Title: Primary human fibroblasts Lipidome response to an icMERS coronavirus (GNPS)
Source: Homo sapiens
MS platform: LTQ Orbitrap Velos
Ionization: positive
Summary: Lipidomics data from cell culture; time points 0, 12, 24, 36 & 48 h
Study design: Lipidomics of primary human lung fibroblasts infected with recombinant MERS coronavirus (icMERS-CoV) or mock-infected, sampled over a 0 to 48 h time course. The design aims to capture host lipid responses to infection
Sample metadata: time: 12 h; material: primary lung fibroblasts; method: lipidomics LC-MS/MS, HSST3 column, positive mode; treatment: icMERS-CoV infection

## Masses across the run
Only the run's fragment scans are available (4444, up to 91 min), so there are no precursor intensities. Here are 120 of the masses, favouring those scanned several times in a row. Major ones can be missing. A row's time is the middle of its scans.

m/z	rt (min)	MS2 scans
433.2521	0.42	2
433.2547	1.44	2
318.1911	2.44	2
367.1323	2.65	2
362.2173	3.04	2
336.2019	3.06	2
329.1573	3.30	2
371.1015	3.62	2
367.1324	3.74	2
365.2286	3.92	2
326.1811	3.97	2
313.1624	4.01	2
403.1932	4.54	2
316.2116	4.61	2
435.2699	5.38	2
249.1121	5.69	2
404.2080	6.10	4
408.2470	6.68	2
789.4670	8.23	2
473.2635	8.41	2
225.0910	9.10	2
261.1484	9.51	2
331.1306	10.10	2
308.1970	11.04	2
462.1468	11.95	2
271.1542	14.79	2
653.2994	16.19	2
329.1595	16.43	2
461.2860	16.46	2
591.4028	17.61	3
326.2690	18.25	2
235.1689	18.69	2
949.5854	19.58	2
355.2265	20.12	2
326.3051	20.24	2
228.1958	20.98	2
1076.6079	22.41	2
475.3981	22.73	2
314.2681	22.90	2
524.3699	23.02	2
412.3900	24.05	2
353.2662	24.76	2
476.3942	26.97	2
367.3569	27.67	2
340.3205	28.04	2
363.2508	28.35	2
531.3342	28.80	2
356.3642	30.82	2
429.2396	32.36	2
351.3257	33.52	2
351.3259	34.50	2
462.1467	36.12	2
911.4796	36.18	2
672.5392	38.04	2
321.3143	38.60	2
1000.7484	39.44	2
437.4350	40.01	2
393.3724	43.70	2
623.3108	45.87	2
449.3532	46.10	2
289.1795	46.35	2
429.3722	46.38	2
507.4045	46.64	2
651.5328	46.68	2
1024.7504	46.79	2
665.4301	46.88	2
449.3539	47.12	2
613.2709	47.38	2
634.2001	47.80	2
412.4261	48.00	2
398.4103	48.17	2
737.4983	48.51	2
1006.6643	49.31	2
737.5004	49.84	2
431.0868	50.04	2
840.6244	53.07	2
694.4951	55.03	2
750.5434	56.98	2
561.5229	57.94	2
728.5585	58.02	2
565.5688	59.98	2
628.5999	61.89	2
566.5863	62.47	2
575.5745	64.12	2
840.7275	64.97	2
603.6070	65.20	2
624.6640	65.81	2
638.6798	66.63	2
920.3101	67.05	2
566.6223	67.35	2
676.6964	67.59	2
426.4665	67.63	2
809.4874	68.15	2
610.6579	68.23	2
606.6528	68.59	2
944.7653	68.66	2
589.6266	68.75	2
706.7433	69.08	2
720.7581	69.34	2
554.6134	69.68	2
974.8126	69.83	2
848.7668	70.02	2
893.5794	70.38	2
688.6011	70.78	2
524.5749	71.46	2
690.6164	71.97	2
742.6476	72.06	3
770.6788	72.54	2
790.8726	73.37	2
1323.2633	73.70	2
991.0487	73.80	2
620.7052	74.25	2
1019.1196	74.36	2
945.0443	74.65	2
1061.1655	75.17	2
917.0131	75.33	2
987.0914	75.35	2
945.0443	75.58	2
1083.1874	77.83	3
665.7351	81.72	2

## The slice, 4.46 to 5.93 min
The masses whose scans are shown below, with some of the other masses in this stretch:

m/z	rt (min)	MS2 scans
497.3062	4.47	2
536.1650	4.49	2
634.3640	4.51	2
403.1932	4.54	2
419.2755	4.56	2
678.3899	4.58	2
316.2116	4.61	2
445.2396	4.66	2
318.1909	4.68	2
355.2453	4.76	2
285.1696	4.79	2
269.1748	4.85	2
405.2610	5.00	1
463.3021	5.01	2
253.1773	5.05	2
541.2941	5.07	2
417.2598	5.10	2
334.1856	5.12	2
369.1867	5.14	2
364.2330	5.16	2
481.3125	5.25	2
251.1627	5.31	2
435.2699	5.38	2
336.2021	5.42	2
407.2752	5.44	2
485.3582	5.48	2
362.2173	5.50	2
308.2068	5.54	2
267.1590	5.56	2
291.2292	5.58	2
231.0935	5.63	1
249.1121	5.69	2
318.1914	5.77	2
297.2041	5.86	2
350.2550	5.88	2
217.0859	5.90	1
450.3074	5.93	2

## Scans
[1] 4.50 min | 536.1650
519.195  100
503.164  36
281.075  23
Reads as siloxane background ion. This scan alone may not settle the call. Confidence 0.93.

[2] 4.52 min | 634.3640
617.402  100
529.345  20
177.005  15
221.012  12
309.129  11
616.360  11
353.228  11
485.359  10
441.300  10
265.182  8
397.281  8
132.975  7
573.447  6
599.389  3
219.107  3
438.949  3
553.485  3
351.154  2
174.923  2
Ion formula C27H56NO15+; adduct and structure open. This scan alone may not settle the call. Some main peaks are unassigned, so the spectrum may be mixed.

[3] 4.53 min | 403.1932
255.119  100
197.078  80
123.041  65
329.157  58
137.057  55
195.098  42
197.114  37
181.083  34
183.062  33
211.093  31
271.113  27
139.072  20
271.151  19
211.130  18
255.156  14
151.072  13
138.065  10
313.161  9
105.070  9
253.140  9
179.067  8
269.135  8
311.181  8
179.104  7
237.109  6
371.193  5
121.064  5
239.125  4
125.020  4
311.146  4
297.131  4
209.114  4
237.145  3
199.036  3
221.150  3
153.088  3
Precursor loses C5H8O4 to 271.151. Low-mass fragments fit 105.070 C8H9+.

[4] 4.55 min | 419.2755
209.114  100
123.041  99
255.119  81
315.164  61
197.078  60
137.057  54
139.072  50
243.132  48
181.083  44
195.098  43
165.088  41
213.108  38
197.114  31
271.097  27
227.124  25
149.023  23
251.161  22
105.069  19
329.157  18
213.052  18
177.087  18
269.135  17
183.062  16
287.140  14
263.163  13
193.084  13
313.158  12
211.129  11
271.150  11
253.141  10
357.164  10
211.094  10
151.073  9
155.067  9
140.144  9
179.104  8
Low-mass fragments fit 140.144 C9H18N+, 105.069 C8H9+.

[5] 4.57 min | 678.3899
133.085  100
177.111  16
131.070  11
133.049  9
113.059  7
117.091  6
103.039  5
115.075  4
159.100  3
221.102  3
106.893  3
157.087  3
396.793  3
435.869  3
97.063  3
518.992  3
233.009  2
C29H60NO16+; most likely C29H56O16 as [M+NH4]+. No structure assigned. Confidence 0.91.
Structure candidates for C29H56O16 [M+NH4]+, most likely first:
0.07 C=COCCOCCOCCOCCOCCOCCOCCOCCOCCOCCOCCOCCOCCOC(=O)O (in silico)
0.05 CC(C)(C)OC(=O)COCCOCCOCCOCCOCCOCCOCCOCCOCCOCCOCCOC(=O)O (in silico)
0.88 not listed
Assigned peaks:
103.039 C4H7O3+
113.059 C6H9O2+
117.091 C6H13O2+
131.070 C6H11O3+
133.049 C5H9O4+
133.085 C6H13O3+
177.111 C8H17O4+

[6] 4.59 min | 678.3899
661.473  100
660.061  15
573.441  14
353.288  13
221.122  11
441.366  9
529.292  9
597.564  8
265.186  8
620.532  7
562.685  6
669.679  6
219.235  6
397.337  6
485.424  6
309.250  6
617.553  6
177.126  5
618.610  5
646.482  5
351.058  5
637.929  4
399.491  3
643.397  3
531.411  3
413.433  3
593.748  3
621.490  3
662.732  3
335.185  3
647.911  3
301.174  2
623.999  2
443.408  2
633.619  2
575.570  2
Ion formula C29H60NO16+; adduct and structure open. This scan alone may not settle the call. Some main peaks are unassigned, so the spectrum may be mixed.

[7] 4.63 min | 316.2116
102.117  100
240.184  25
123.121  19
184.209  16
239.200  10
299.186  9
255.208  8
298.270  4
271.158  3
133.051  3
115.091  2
Ion formula probably C16H30NO5+. Some main peaks are unassigned, so the spectrum may be mixed.

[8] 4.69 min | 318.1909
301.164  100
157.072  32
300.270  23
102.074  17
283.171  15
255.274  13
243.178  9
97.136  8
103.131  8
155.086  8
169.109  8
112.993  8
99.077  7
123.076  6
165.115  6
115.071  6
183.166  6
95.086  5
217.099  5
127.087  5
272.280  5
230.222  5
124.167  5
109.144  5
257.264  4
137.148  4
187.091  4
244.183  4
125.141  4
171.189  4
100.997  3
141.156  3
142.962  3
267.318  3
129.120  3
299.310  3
Precursor loses NH3 to 301.164. Formula candidates: C15H28NO6+, score 0.53; C14H25N5NaO2+, score 0.09. Assuming C15H28NO6+: fragments: 301.164 C15H25O6+, 155.086 C12H11+, 95.086 C7H11+.

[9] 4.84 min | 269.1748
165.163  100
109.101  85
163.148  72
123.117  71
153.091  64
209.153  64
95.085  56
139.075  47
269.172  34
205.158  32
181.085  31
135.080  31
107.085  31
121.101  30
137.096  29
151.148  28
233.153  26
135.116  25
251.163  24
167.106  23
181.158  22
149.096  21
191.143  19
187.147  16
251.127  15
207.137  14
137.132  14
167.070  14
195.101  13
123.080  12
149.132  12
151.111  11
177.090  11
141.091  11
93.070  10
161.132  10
Ion formula C15H25O4+; adduct and structure open. Confidence 0.99.
Assigned peaks:
93.070 C7H9+
95.085 C7H11+
107.085 C8H11+
109.101 C8H13+
121.101 C9H13+
123.080 C8H11O+
123.117 C9H15+
135.080 C9H11O+
135.116 C10H15+
137.096 C9H13O+
137.132 C10H17+
139.075 C8H11O2+
141.091 C8H13O2+
149.096 C10H13O+
149.132 C11H17+
151.111 C10H15O+
151.148 C11H19+
153.091 C9H13O2+
161.132 C12H17+
163.148 C12H19+
165.163 C12H21+
167.070 C9H11O3+
167.106 C10H15O2+
181.085 C10H13O3+ (loss of C5H12O)
181.158 C12H21O+ (loss of C3H4O3)
187.147 C14H19+
191.143 C13H19O+ (loss of C2H6O3)
195.101 C11H15O3+ (loss of C4H10O)
205.158 C14H21O+ (loss of CH2O2 + H2O)
207.137 C13H19O2+ (loss of C2H6O2)
209.153 C13H21O2+ (loss of C2H4O2)
233.153 C15H21O2+ (loss of 2 H2O)
251.163 C15H23O3+ (loss of H2O)
269.172 precursor

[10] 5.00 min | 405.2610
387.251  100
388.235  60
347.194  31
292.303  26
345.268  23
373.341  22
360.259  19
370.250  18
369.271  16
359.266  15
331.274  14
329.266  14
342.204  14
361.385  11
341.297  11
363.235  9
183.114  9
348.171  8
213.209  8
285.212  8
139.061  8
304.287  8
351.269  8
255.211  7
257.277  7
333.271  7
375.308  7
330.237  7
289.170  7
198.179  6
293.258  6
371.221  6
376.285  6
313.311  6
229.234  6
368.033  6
Precursor loses NH3 to 388.235, H2O to 387.251.

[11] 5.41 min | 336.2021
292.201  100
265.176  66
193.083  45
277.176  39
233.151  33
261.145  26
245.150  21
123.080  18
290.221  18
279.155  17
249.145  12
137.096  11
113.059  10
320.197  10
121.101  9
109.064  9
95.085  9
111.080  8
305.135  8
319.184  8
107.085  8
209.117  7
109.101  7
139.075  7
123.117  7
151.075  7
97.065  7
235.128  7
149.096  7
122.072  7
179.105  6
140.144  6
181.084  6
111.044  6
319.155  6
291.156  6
Low-mass fragments fit 140.144 C9H18N+, 123.117 C9H15+, 121.101 C9H13+, 109.101 C8H13+, 107.085 C8H11+, 95.085 C7H11+.

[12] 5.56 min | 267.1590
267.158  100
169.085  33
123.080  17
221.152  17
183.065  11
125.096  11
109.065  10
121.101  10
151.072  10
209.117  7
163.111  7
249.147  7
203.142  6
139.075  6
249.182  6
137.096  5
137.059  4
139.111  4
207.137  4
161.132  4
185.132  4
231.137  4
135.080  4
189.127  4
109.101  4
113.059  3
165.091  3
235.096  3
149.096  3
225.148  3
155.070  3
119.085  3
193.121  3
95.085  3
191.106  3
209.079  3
Ion formula C15H23O4+; adduct and structure open. Confidence 1.00.
Assigned peaks:
95.085 C7H11+
109.065 C7H9O+
109.101 C8H13+
113.059 C6H9O2+
119.085 C9H11+
121.101 C9H13+
123.080 C8H11O+
125.096 C8H13O+
135.080 C9H11O+
137.059 C8H9O2+
137.096 C9H13O+
139.075 C8H11O2+
139.111 C9H15O+
149.096 C10H13O+
155.070 C8H11O3+
161.132 C12H17+
163.111 C11H15O+
165.091 C10H13O2+
169.085 C9H13O3+ (loss of C6H10O)
183.065 C9H11O4+ (loss of C6H12)
185.132 C14H17+
189.127 C13H17O+ (loss of C2H6O3)
191.106 C12H15O2+ (loss of C3H8O2)
193.121 C12H17O2+ (loss of C3H6O2)
203.142 C14H19O+ (loss of CH2O2 + H2O)
207.137 C13H19O2+ (loss of C2H4O2)
209.079 C11H13O4+ (loss of C4H10)
209.117 C12H17O3+ (loss of C3H6O)
221.152 C14H21O2+ (loss of CH2O2)
225.148 C13H21O3+ (loss of C2H2O)
231.137 C15H19O2+ (loss of 2 H2O)
249.147 C15H21O3+ (loss of H2O)
267.158 precursor

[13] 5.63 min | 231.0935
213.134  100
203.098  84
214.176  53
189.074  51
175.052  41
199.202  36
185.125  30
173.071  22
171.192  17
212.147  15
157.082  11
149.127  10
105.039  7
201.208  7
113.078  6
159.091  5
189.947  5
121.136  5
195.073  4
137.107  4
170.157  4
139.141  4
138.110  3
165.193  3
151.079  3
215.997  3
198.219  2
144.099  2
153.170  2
Precursor loses CO to 203.098. Low-mass fragments fit 159.091 C10H11N2+.

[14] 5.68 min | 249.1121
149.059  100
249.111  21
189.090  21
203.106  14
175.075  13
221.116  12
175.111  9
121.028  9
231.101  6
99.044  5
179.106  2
Ion formula C14H17O4+; adduct and structure open. Confidence 1.00.
Assigned peaks:
99.044 C5H7O2+
121.028 C7H5O2+
149.059 C9H9O2+
175.075 C11H11O2+ (loss of C3H6O2)
175.111 C12H15O+ (loss of C2H2O3)
189.090 C12H13O2+ (loss of C2H4O2)
203.106 C13H15O2+ (loss of CH2O2)
221.116 C13H17O3+ (loss of CO)
231.101 C14H15O3+ (loss of H2O)
249.111 precursor

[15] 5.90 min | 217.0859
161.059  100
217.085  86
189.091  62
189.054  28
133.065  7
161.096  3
Ion formula C13H13O3+; adduct and structure open. Confidence 1.00.
Assigned peaks:
133.065 C9H9O+ (loss of C4H4O2)
161.059 C10H9O2+ (loss of C3H4O)
189.054 C11H9O3+ (loss of C2H4)
189.091 C12H13O2+ (loss of CO)
217.085 precursor

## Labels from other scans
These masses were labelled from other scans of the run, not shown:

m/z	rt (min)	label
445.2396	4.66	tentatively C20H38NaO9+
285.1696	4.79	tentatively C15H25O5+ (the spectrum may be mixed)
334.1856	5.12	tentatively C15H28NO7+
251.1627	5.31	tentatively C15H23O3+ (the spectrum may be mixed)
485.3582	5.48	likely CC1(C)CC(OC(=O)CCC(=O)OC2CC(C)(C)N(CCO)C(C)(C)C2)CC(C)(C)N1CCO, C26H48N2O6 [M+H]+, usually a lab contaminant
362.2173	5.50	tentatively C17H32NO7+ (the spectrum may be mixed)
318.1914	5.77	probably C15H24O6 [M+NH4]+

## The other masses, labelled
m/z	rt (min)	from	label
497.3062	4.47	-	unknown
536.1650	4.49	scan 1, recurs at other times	probably a siloxane background ion (perhaps background, or a peak's tail)
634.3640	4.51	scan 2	probably C27H56NO15+ (the spectrum may be mixed)
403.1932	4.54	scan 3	unknown
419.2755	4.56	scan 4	unknown
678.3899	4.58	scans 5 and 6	probably C29H56O16 [M+NH4]+
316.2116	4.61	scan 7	tentatively C16H30NO5+ (the spectrum may be mixed)
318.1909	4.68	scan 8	unknown
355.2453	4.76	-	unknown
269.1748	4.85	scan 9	C15H25O4+
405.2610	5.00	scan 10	unknown
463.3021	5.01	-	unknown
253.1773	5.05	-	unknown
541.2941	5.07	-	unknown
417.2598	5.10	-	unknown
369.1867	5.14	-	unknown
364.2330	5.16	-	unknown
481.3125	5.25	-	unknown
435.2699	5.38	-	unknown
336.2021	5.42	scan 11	unknown
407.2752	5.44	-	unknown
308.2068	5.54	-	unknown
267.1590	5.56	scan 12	C15H23O4+
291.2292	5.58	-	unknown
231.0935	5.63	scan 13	unknown
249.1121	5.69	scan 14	C14H17O4+
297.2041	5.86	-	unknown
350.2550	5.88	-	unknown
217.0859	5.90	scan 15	C13H13O3+
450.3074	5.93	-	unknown